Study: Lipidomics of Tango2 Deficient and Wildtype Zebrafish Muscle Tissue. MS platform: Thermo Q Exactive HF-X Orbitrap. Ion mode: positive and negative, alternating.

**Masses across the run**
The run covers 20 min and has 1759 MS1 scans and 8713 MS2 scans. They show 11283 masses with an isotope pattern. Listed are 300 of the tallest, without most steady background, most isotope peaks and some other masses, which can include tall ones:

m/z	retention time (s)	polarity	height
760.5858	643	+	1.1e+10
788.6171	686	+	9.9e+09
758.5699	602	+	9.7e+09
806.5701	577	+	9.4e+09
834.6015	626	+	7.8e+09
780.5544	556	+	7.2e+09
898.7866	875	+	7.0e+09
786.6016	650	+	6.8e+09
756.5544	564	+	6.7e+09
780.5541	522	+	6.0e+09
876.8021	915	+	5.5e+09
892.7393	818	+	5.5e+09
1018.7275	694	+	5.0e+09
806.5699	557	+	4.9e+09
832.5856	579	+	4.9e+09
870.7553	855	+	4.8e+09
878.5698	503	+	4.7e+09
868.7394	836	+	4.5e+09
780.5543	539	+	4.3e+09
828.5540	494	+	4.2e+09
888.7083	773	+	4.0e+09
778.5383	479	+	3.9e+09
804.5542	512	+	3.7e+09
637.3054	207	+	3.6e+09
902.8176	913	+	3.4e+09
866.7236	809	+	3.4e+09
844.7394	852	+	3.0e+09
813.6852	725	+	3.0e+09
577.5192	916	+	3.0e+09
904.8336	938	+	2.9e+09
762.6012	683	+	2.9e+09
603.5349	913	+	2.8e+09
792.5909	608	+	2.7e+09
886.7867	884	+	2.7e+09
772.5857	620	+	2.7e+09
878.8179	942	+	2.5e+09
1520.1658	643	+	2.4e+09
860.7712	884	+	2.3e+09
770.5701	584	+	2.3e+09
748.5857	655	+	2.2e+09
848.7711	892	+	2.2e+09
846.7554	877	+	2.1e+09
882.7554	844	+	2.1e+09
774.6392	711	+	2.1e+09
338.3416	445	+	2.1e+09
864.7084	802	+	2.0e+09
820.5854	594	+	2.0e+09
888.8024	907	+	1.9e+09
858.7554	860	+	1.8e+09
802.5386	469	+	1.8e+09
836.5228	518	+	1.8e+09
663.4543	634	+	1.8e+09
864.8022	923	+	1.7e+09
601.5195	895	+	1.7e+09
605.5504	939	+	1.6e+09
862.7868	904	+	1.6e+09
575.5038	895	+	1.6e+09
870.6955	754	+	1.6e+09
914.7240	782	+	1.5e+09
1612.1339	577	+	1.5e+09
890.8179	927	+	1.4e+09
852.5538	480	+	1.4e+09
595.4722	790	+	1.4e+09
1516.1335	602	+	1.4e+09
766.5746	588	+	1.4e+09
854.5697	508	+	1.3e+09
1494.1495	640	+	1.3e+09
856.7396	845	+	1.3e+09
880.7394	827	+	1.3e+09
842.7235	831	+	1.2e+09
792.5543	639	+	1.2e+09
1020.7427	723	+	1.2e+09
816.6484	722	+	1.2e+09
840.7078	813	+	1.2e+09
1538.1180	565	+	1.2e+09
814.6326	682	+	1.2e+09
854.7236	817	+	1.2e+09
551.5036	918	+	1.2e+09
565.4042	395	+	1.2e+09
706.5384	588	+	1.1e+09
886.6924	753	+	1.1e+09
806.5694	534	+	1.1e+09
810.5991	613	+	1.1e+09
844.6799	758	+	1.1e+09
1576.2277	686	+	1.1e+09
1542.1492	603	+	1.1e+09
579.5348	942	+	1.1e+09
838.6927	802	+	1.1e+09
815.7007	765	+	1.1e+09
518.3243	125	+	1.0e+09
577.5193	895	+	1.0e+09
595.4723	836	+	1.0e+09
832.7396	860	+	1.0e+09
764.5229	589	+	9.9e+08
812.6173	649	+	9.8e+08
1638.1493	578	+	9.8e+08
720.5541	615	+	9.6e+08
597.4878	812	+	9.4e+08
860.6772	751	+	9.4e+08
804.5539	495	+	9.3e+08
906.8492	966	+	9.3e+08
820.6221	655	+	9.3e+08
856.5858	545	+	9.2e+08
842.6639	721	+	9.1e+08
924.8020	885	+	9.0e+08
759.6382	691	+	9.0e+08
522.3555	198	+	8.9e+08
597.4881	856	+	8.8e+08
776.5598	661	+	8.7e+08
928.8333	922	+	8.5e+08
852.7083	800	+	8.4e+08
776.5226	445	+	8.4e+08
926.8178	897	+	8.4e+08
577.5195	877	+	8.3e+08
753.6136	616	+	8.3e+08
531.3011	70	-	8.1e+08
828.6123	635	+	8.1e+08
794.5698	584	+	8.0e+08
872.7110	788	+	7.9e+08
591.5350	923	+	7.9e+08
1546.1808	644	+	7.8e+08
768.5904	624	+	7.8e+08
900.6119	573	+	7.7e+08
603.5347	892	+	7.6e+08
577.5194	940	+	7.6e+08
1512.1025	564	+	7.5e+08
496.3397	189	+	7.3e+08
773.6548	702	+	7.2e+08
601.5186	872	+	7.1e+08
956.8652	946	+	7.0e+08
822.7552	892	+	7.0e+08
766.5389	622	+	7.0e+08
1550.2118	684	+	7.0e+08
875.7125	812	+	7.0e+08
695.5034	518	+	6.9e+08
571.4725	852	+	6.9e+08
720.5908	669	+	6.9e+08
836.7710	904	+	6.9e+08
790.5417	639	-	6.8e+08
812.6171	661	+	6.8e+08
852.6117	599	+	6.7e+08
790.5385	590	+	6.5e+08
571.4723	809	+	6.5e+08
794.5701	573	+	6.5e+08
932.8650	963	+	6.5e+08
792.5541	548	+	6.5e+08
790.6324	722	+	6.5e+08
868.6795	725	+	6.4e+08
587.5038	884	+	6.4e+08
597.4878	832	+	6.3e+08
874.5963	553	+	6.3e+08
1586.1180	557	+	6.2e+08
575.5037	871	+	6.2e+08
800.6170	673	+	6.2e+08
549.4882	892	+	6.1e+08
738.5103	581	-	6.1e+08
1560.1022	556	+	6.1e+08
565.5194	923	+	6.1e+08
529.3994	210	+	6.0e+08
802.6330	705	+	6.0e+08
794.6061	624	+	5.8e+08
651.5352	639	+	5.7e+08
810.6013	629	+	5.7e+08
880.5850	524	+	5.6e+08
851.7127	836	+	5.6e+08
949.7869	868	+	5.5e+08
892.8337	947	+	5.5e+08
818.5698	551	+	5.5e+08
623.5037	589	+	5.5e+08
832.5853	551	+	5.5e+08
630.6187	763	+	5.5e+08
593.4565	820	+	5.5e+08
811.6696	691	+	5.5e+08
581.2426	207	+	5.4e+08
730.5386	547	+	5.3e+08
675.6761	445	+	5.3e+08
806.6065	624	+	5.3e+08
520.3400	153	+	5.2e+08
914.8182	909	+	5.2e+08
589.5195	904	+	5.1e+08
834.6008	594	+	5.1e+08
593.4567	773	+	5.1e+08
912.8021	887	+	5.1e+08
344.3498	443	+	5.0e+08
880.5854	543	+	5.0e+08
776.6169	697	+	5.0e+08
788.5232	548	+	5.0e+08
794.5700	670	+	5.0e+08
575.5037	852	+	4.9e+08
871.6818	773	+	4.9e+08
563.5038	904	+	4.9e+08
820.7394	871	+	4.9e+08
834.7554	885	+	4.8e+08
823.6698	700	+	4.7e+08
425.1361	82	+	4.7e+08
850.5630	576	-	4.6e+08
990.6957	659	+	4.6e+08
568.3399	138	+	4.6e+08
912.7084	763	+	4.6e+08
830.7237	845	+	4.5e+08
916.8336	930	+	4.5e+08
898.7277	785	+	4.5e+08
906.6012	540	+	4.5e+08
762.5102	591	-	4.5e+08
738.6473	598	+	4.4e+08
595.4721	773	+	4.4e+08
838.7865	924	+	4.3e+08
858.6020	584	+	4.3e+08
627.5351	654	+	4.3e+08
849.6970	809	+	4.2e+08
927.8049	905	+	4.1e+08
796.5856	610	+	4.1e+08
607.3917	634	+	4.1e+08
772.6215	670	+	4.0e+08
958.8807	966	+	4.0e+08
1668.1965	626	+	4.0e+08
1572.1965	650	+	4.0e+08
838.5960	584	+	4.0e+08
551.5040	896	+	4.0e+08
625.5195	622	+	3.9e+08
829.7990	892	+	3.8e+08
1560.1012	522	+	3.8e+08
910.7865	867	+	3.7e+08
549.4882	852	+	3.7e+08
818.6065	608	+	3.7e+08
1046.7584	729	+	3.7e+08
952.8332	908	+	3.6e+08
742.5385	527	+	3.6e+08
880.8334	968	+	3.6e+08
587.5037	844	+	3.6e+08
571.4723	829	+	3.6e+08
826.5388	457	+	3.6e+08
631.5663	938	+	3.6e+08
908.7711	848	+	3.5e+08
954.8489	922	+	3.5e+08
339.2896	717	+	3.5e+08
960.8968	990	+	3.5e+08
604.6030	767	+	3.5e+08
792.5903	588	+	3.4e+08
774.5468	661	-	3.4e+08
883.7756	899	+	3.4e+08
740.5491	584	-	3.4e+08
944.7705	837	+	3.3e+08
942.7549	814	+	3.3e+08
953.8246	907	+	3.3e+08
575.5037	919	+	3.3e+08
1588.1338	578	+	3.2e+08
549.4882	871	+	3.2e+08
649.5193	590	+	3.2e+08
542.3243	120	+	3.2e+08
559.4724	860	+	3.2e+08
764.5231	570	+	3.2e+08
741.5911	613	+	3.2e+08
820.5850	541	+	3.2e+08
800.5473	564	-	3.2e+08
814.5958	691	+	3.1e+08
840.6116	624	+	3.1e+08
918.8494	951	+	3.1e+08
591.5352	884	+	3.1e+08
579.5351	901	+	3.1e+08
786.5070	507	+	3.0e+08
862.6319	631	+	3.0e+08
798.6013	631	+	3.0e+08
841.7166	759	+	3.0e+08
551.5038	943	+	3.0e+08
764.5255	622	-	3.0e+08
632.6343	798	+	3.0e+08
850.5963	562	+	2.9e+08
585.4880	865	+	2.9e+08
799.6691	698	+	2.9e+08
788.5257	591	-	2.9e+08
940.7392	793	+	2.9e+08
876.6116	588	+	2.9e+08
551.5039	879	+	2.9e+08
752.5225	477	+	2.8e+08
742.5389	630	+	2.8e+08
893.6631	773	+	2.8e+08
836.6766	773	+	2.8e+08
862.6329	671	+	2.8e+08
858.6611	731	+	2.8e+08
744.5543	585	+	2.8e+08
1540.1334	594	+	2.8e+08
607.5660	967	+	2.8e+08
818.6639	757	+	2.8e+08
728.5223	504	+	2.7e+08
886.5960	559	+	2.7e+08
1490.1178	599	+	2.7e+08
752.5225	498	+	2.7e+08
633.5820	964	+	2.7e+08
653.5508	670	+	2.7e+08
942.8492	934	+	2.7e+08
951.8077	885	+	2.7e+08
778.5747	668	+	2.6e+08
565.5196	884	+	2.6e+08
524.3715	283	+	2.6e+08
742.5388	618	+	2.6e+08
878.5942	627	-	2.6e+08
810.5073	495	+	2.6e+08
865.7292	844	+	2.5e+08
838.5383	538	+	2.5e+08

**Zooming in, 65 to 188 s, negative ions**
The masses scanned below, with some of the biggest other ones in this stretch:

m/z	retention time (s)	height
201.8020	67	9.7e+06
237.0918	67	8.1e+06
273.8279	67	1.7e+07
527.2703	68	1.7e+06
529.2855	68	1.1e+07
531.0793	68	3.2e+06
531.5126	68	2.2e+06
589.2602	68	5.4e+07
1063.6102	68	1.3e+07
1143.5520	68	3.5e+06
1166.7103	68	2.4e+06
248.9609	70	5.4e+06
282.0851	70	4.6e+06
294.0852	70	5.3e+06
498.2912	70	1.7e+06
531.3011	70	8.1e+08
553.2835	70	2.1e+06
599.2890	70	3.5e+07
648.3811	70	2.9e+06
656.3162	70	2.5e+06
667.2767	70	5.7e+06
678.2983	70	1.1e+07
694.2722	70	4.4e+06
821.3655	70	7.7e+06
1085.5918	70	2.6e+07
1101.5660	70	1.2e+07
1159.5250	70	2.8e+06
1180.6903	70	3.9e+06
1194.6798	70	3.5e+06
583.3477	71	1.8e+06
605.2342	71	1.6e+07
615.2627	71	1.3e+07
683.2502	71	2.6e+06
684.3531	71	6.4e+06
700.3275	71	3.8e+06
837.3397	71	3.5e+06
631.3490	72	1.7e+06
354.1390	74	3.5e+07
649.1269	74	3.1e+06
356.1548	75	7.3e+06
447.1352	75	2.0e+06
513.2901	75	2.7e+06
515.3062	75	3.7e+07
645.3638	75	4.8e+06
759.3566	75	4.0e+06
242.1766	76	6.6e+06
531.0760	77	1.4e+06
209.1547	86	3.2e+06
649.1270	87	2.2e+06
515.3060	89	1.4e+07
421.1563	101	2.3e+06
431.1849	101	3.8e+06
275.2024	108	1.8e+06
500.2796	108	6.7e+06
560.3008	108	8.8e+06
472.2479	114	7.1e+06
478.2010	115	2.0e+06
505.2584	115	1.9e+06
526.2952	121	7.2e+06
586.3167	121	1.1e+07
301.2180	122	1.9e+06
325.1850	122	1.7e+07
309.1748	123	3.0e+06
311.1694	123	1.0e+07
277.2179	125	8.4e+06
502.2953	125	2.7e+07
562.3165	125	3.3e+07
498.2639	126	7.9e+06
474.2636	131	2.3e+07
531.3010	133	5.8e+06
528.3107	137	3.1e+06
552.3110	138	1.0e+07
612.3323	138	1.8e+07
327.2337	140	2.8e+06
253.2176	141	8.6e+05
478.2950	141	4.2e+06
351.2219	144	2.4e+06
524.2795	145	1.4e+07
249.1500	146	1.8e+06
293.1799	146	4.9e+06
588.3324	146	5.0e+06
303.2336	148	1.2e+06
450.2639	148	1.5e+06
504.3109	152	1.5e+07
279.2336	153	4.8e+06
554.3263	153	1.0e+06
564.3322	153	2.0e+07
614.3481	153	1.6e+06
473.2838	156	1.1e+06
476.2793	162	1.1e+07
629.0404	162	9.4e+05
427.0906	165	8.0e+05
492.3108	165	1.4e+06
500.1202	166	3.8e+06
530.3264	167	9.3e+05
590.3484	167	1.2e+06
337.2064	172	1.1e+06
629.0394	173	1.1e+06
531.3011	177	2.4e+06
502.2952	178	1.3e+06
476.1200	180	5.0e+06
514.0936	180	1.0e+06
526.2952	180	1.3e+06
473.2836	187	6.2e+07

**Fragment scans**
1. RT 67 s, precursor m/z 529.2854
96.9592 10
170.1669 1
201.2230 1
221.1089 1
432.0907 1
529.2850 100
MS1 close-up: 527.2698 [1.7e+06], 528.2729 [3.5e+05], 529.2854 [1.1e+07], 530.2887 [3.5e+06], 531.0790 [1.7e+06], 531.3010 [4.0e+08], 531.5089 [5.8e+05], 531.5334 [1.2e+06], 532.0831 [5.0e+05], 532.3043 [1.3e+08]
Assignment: Ion C29H42FN4S2-; neutral C29H43FN4S2, RDBE 10; structure open.
Assigned peaks: 529.2850 = precursor | 221.1089 = C15H13N2- | 170.1669 = C9H20N3- | 96.9592 = CH2FS2-

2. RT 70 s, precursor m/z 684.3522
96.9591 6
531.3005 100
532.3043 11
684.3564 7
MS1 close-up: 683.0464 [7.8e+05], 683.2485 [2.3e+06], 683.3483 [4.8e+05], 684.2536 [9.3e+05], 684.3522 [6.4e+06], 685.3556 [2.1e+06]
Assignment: Best formula C35H52FN7O2S2 as [M-H]-; not identified further.
Assigned peaks: 684.3564 = precursor | 96.9591 = CH2FS2-

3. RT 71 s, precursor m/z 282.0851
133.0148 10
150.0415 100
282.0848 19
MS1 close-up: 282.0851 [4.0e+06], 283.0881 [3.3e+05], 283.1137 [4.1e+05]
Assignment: Composition C10H12N5O5-; not identified further. Likely class: Purine nucleosides.
Assigned peaks: 282.0848 = precursor | 150.0415 = C4H8NO5- | 133.0148 = C4H5O5-

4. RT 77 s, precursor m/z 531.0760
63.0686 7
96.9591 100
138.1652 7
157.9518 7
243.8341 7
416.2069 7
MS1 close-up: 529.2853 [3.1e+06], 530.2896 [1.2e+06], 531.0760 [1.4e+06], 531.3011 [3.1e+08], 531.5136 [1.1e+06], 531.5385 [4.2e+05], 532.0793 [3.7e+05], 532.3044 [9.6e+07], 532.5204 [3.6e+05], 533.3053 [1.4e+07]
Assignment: Reads as inorganic or metal-containing ion. The spectrum may be mixed.

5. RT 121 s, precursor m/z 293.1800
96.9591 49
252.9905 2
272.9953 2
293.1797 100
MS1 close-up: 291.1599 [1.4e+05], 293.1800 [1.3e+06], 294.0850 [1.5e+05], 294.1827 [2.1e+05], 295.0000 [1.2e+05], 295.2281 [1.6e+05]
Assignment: Likely formula C14H30O4S ([M-H]-, ion C14H29O4S-).

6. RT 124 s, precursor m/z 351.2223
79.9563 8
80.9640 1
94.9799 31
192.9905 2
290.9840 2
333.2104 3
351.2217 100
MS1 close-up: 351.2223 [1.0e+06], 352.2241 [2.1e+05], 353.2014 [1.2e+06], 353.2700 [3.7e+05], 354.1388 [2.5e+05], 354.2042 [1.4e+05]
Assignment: Tentative composition C17H35O5S-. This ion alone may not settle the call.

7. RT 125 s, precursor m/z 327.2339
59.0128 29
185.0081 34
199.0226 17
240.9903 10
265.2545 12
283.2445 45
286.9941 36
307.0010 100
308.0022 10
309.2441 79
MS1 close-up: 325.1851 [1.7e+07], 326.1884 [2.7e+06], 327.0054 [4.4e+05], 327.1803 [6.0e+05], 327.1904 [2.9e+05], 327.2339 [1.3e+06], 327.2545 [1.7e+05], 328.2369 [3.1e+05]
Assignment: Tentative composition C22H31O2-. Possibly formed in the source. The spectrum may be mixed.

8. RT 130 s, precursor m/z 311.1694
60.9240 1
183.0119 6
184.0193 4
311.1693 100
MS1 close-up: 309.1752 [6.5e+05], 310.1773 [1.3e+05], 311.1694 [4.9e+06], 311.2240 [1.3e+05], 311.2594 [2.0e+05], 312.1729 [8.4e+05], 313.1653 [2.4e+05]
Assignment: Tentative composition C17H27O3S-.

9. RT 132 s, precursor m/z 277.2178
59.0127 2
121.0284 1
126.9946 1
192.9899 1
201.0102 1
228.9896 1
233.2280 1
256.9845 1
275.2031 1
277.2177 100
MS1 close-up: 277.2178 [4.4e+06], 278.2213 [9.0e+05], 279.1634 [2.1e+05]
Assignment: Composition C18H29O2-; not identified further.

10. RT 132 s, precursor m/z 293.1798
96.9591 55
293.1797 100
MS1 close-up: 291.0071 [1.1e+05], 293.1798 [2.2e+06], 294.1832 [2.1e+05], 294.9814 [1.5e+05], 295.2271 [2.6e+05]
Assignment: Likely formula C14H30O4S ([M-H]-, ion C14H29O4S-).

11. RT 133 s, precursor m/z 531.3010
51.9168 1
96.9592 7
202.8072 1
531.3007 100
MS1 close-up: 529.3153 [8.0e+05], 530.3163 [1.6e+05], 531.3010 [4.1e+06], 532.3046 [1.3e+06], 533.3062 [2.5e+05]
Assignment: Tentative composition C27H47O8S-.

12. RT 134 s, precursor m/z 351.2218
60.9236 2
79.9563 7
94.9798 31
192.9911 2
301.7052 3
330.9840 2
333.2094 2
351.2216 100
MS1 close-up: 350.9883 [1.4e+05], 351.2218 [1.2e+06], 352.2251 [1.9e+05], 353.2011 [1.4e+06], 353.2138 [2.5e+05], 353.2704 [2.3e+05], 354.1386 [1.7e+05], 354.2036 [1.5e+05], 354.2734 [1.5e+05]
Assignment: Tentative composition C17H35O5S-. This ion alone may not settle the call.

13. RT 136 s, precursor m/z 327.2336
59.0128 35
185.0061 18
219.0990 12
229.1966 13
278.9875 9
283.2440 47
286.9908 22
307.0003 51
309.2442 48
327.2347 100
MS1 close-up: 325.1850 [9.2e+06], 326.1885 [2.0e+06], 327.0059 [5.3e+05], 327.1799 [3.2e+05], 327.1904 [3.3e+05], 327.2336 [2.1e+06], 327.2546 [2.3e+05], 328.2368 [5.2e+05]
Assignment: Tentative composition C22H31O2-. Possibly formed in the source.

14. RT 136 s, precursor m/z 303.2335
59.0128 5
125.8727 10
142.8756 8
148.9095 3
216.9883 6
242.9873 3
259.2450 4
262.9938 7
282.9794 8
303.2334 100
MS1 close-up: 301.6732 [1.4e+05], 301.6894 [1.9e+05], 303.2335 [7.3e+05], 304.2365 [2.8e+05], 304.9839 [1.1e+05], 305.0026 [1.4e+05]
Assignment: Composition C20H31O2-; not identified further.

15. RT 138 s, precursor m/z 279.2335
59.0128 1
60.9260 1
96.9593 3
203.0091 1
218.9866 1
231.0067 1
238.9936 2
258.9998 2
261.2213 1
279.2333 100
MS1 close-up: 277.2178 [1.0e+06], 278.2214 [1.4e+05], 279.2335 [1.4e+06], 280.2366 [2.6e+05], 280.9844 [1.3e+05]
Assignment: Tentative composition C18H31O2-. Possibly formed in the source.

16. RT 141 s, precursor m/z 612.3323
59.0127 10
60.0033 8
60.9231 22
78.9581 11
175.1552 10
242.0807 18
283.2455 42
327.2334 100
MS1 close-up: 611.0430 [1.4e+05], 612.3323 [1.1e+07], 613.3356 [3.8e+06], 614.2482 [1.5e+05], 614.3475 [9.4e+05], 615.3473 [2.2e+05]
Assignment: Tentatively the lipid LPC 22:6 (C30H50NO7P, [M+HCOO]-).
Assigned peaks: 327.2334 = C22H31O2- | 242.0807 = C7H17NO6P-

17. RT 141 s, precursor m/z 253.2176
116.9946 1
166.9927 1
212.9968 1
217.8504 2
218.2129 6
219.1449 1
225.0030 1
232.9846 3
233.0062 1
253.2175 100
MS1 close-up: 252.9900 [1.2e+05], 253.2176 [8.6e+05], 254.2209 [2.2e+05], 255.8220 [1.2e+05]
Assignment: Tentative composition C16H29O2-.

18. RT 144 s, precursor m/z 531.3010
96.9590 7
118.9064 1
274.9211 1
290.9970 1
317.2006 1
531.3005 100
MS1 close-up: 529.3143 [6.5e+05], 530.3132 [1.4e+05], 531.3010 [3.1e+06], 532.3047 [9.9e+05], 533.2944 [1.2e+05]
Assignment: Tentative composition C27H47O8S-.

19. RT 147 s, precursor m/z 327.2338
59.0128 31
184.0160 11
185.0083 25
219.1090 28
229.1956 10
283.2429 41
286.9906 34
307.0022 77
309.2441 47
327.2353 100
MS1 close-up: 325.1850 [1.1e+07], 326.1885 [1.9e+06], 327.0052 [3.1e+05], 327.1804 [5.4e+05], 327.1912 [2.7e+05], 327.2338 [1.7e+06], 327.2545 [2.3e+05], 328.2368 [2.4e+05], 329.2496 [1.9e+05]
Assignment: Comes out with scan 16, whose fragments include this mass, so it may be a piece formed before the scan. Without that clue: Tentative composition C22H31O2-.

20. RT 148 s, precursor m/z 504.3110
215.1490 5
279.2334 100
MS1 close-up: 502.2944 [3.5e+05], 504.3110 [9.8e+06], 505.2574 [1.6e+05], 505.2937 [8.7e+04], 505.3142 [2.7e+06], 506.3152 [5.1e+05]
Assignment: Likely formula C25H48NO7P ([M-H]-, ion C25H47NO7P-). Likely class: Glycerophospholipids.
Assigned peaks: 279.2334 = C18H31O2-
Ranked candidates for C25H48NO7P [M-H]-: 0.13 CCCCCC=CCC=CCCCCCCCC(=O)OCC(O)COP(=O)(O)OCCN(C)C (in silico) | 0.13 CCCCCC=CCC=CCCCCCCCC(=O)OC(CO)COP(=O)(O)OCCN(C)C | 0.74 none of these

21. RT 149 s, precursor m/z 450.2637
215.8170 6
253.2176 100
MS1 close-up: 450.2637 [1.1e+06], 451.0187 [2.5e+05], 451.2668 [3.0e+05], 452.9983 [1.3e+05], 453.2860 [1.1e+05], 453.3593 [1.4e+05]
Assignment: [M-H]- of LPE 16:1, C21H42NO7P (rule-based lipid annotation).
Assigned peaks: 253.2176 = C16H29O2-

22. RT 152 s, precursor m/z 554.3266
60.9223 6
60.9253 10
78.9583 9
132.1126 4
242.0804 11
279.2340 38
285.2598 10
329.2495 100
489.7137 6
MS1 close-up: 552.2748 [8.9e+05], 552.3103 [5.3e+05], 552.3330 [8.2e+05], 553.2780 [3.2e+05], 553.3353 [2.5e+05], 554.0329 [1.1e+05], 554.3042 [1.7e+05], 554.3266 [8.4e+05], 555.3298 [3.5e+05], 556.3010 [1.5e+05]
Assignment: Likely formula C29H50NO7P ([M-H]-, ion C29H49NO7P-). Likely class: Glycerophospholipids.
Assigned peaks: 329.2495 = C22H33O2- | 285.2598 = C21H33- | 279.2340 = C18H31O2- | 242.0804 = C7H17NO6P-
Ranked candidates for C29H50NO7P [M-H]-: 0.19 CCCCCC=CCC=CCC=CCC=CCC=CCCC(=O)OCC(O)COP(=O)(O)OCCN(C)C (in silico) | 0.81 none of these

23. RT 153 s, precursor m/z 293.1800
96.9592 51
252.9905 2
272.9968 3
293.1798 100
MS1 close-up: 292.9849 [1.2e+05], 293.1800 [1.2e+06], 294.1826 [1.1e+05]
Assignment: Likely formula C14H30O4S ([M-H]-, ion C14H29O4S-).

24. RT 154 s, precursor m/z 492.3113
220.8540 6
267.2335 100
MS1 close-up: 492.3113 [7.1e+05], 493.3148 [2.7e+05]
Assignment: Likely formula C24H48NO7P ([M-H]-, ion C24H47NO7P-). Likely class: Glycerophospholipids.
Assigned peaks: 267.2335 = C17H31O2-
Ranked candidates for C24H48NO7P [M-H]-: 0.10 CCCCCCCC=CCCCCCCCC(=O)OCC(O)COP(=O)(O)OCCN(C)C (in silico) | 0.05 CCCCCCC1CC1CCCCCCCC(=O)OCC(O)COP(=O)(O)OCCN(C)C (in silico) | 0.85 none of these

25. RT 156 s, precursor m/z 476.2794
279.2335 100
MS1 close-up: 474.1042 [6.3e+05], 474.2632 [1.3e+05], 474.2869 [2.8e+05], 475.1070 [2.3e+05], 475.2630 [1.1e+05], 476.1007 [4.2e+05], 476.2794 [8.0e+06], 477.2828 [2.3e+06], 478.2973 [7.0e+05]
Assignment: Lipid: LPE 18:2 (C23H44NO7P, [M-H]-).
Assigned peaks: 279.2335 = C18H31O2-

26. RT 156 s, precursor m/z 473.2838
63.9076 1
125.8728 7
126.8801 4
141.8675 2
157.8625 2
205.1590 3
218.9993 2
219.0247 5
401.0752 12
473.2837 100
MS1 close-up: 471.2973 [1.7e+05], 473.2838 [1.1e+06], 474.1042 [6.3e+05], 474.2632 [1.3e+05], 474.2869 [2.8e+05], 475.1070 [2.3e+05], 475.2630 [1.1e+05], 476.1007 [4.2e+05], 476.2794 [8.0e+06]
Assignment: Tentative composition C28H42O4P-. This scan alone may not settle the call.

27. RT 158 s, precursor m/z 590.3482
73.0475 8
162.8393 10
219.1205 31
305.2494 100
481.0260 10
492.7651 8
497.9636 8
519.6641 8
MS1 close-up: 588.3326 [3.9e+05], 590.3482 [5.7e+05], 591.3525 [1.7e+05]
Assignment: Tentatively the lipid LPC 20:3 (C28H52NO7P, [M+HCOO]-).
Assigned peaks: 305.2494 = C20H33O2-

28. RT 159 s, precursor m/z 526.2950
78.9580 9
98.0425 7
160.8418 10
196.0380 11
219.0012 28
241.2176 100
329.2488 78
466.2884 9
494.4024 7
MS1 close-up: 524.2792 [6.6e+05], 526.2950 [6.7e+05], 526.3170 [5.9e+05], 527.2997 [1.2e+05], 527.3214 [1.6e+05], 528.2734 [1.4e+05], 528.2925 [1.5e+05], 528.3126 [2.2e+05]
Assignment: Fragments are those of a lysophosphatidylethanolamine. Mass fits LPE 22:5, C27H46NO7P, as [M-H]-. The chain is known only by its carbons and double bonds.
Assigned peaks: 329.2488 = C22H33O2- | 241.2176 = C15H29O2- | 196.0380 = C5H11NO5P-

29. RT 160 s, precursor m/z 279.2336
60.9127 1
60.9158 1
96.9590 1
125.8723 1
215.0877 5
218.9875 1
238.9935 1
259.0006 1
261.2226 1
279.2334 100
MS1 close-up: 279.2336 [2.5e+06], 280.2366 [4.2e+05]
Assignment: This mass peaks at the same time as that of scan 20, whose fragments include this mass, so it may be a piece formed before the scan. Going by this scan only: Likely formula C18H32O2 ([M-H]-, ion C18H31O2-).

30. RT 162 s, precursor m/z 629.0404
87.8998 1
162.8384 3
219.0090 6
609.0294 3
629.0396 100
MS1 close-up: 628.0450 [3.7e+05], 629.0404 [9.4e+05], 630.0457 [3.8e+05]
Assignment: Reads as inorganic or metal-containing ion. This scan alone may not settle the call.

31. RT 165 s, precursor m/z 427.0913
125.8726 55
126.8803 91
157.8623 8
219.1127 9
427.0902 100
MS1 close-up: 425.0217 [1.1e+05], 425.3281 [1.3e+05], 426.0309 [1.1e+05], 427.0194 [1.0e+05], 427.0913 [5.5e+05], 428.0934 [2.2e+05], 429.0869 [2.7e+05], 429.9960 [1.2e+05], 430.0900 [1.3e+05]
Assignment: Reads as inorganic or metal-containing ion.

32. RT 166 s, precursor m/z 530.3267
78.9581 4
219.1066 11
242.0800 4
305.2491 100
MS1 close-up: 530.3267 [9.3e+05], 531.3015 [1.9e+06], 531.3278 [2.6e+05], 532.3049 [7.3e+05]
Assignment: Likely formula C27H50NO7P ([M-H]-, ion C27H49NO7P-). Likely class: Glycerophospholipids.
Assigned peaks: 305.2491 = C20H33O2- | 242.0800 = C7H17NO6P- | 219.1066 = C16H13N-•
Ranked candidates for C27H50NO7P [M-H]-: 0.12 CCCCCCCCC=CCC=CCC=CCCCC(=O)OCC(O)COP(=O)(O)OCCN(C)C (in silico) | 0.88 none of these

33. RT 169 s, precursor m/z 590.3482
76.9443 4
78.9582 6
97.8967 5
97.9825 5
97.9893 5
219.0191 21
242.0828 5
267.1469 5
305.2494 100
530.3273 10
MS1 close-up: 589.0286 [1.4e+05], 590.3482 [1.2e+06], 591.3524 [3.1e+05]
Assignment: LPC 20:3, C28H52NO7P, [M+HCOO]-; lysophosphatidylcholine by its class-specific fragments.
Assigned peaks: 530.3273 = C27H49NO7P- loss of C2H4O2 | 305.2494 = C20H33O2- | 242.0828 = C14H12NO3- | 97.9893 = C3NO3-

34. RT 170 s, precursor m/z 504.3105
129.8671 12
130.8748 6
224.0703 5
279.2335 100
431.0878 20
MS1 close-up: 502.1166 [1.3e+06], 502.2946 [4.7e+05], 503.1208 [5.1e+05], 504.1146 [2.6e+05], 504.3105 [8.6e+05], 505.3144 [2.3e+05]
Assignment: Tentative composition C25H47NO7P-. This ion alone may not settle the call.
Assigned peaks: 279.2335 = C18H31O2- | 224.0703 = C7H15NO5P-

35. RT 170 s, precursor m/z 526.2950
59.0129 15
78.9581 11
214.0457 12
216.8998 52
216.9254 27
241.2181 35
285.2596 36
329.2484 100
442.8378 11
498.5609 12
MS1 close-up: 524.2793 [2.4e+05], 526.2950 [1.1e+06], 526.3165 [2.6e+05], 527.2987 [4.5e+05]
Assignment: Tentative composition C27H45NO7P-.

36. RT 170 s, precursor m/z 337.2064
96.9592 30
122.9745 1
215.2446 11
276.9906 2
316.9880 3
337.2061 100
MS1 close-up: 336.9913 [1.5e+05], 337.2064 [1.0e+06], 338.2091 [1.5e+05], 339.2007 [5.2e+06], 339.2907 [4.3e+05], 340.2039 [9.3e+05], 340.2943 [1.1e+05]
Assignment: Composition C16H33O5S-; not identified further.

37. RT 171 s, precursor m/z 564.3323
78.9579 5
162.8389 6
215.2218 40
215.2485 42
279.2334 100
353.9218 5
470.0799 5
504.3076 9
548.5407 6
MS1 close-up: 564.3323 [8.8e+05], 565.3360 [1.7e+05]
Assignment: Likely formula C26H50NO7P ([M+HCOO]-, ion C27H51NO9P-). Likely class: Glycerophospholipids.
Assigned peaks: 279.2334 = C18H31O2-

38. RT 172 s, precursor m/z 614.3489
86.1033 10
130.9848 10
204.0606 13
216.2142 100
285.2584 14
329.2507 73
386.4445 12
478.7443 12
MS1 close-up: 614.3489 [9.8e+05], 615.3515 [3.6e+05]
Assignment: Tentative composition C31H53NO9P-. This scan alone may not settle the call. Much of the strong signal is not assigned to this ion.

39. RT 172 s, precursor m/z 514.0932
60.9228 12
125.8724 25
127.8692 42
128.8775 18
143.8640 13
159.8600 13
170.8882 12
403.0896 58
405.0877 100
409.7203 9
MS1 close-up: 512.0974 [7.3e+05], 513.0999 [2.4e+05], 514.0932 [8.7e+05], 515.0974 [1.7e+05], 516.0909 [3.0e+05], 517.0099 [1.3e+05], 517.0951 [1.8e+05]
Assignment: Reads as inorganic or metal-containing ion.

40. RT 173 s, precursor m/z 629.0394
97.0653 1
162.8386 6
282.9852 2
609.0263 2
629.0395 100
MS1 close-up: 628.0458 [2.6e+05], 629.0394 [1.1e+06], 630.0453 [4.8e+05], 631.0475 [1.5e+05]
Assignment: Reads as inorganic or metal-containing ion. This scan alone may not settle the call.

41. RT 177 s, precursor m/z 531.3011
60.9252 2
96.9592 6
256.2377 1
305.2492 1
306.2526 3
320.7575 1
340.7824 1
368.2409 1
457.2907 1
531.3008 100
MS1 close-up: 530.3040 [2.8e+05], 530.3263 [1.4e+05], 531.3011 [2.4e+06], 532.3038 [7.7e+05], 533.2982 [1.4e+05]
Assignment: Tentative composition C27H47O8S-. This scan alone may not settle the call.

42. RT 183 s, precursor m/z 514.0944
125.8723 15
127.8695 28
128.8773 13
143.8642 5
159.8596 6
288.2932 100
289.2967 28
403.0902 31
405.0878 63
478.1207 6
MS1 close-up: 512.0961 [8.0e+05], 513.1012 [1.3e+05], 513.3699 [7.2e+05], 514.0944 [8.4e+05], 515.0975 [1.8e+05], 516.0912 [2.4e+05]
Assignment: Reads as inorganic or metal-containing ion. This scan alone may not settle the call.

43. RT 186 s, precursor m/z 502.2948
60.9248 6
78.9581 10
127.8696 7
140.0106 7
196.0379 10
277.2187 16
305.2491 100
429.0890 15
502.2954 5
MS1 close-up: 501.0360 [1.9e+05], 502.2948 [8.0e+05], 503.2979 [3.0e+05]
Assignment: Lipid: LPE 20:3 (C25H46NO7P, [M-H]-). Double-bond position and branching are not determined.
Assigned peaks: 502.2954 = precursor | 305.2491 = C20H33O2- | 277.2187 = C18H29O2- | 196.0379 = C5H11NO5P-

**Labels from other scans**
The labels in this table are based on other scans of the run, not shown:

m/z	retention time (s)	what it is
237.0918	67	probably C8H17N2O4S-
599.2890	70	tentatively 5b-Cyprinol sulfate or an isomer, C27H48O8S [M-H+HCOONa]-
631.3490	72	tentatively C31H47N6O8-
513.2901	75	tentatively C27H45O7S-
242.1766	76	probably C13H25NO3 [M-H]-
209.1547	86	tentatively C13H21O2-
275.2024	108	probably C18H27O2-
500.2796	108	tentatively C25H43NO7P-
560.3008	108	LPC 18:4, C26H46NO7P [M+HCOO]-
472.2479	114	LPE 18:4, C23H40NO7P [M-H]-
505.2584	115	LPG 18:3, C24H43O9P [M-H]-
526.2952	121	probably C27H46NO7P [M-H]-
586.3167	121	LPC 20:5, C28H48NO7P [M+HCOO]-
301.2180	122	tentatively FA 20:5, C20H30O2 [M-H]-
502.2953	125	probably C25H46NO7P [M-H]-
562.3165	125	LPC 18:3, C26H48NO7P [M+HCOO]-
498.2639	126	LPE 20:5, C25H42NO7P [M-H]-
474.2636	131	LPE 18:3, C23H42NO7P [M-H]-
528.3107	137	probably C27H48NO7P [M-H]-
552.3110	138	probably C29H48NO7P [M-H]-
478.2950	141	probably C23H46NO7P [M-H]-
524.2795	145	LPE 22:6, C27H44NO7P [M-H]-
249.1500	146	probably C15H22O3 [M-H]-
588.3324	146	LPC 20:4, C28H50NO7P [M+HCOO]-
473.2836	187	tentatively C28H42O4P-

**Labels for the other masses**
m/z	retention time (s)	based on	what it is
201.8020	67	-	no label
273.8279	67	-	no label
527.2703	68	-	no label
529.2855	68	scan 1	C29H42FN4S2-
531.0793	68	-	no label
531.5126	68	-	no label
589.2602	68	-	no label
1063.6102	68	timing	probably [2M-H]- of the molecule that gives 599.2890 (tentatively 5b-Cyprinol sulfate or an isomer)
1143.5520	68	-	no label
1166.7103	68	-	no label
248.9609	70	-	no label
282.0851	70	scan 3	C10H12N5O5-
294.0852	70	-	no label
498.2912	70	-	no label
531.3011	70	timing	probably [M-H]- of the molecule that gives 599.2890 (tentatively 5b-Cyprinol sulfate or an isomer)
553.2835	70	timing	probably [M+Na-2H]- of the molecule that gives 599.2890 (tentatively 5b-Cyprinol sulfate or an isomer)
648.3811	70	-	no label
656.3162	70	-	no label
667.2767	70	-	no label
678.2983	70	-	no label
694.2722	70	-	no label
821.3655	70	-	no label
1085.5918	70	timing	probably [2M+Na-2H]- of the molecule that gives 599.2890 (tentatively 5b-Cyprinol sulfate or an isomer)
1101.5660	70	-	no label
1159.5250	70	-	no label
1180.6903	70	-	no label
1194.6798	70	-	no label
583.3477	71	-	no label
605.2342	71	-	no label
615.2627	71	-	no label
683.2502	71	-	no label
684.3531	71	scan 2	probably C35H52FN7O2S2 [M-H]-
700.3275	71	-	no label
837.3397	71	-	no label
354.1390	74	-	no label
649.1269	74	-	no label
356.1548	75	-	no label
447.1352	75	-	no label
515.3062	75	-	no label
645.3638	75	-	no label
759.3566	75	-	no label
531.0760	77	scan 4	probably an inorganic or metal-containing ion
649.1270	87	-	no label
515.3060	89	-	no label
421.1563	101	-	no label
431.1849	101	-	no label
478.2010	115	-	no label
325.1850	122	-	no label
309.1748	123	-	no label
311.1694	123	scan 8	tentatively C17H27O3S-
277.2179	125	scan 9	probably C18H29O2-
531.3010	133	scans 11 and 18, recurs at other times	tentatively C27H47O8S- (perhaps background, or a peak's tail)
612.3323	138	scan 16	tentatively LPC 22:6, C30H50NO7P [M+HCOO]-
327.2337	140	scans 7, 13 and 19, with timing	C22H31O2-, probably an in-source fragment of the molecule that gives 612.3323 (tentatively LPC 22:6)
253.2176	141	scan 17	tentatively C16H29O2-
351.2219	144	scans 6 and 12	tentatively C17H35O5S-
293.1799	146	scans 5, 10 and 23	probably C14H30O4S [M-H]-
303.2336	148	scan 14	probably C20H31O2-
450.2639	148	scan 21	LPE 16:1, C21H42NO7P [M-H]-
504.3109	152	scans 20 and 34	probably C25H48NO7P [M-H]-
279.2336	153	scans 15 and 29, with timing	C18H31O2-, probably an in-source fragment of the molecule that gives 564.3322 (C26H50NO7P)
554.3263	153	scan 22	probably C29H50NO7P [M-H]-
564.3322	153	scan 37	probably C26H50NO7P [M+HCOO]-
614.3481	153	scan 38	tentatively C31H53NO9P- (the spectrum may be mixed)
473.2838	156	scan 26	tentatively C28H42O4P-
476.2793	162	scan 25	LPE 18:2, C23H44NO7P [M-H]-
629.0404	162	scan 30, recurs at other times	probably an inorganic or metal-containing ion (perhaps background, or a peak's tail)
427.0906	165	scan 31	probably an inorganic or metal-containing ion
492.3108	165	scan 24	probably C24H48NO7P [M-H]-
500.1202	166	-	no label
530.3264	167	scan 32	probably C27H50NO7P [M-H]-
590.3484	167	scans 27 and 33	LPC 20:3, C28H52NO7P [M+HCOO]-
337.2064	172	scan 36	probably C16H33O5S-
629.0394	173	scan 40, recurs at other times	probably an inorganic or metal-containing ion (perhaps background, or a peak's tail)
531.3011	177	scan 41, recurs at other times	tentatively C27H47O8S- (perhaps background, or a peak's tail)
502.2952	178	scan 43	LPE 20:3, C25H46NO7P [M-H]-
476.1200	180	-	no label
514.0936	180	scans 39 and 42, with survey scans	probably an isotope peak of 512.0966
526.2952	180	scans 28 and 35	LPE 22:5, C27H46NO7P [M-H]-

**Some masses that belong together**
- At 70 s, 5 masses probably come from one molecule, tentatively 5b-Cyprinol sulfate or an isomer (C27H48O8S): 599.2890 [M-H+HCOONa]-, 531.3011 [M-H]-, 553.2835 [M+Na-2H]-, 1063.6102 [2M-H]- and 1085.5918 [2M+Na-2H]-.
- At 138 s, 2 masses probably come from one molecule, tentatively LPC 22:6 (C30H50NO7P): 612.3323 [M+HCOO]- and 327.2337 fragment.
- At 153 s, 2 masses probably come from one molecule, C26H50NO7P: 564.3322 [M+HCOO]- and 279.2336 fragment.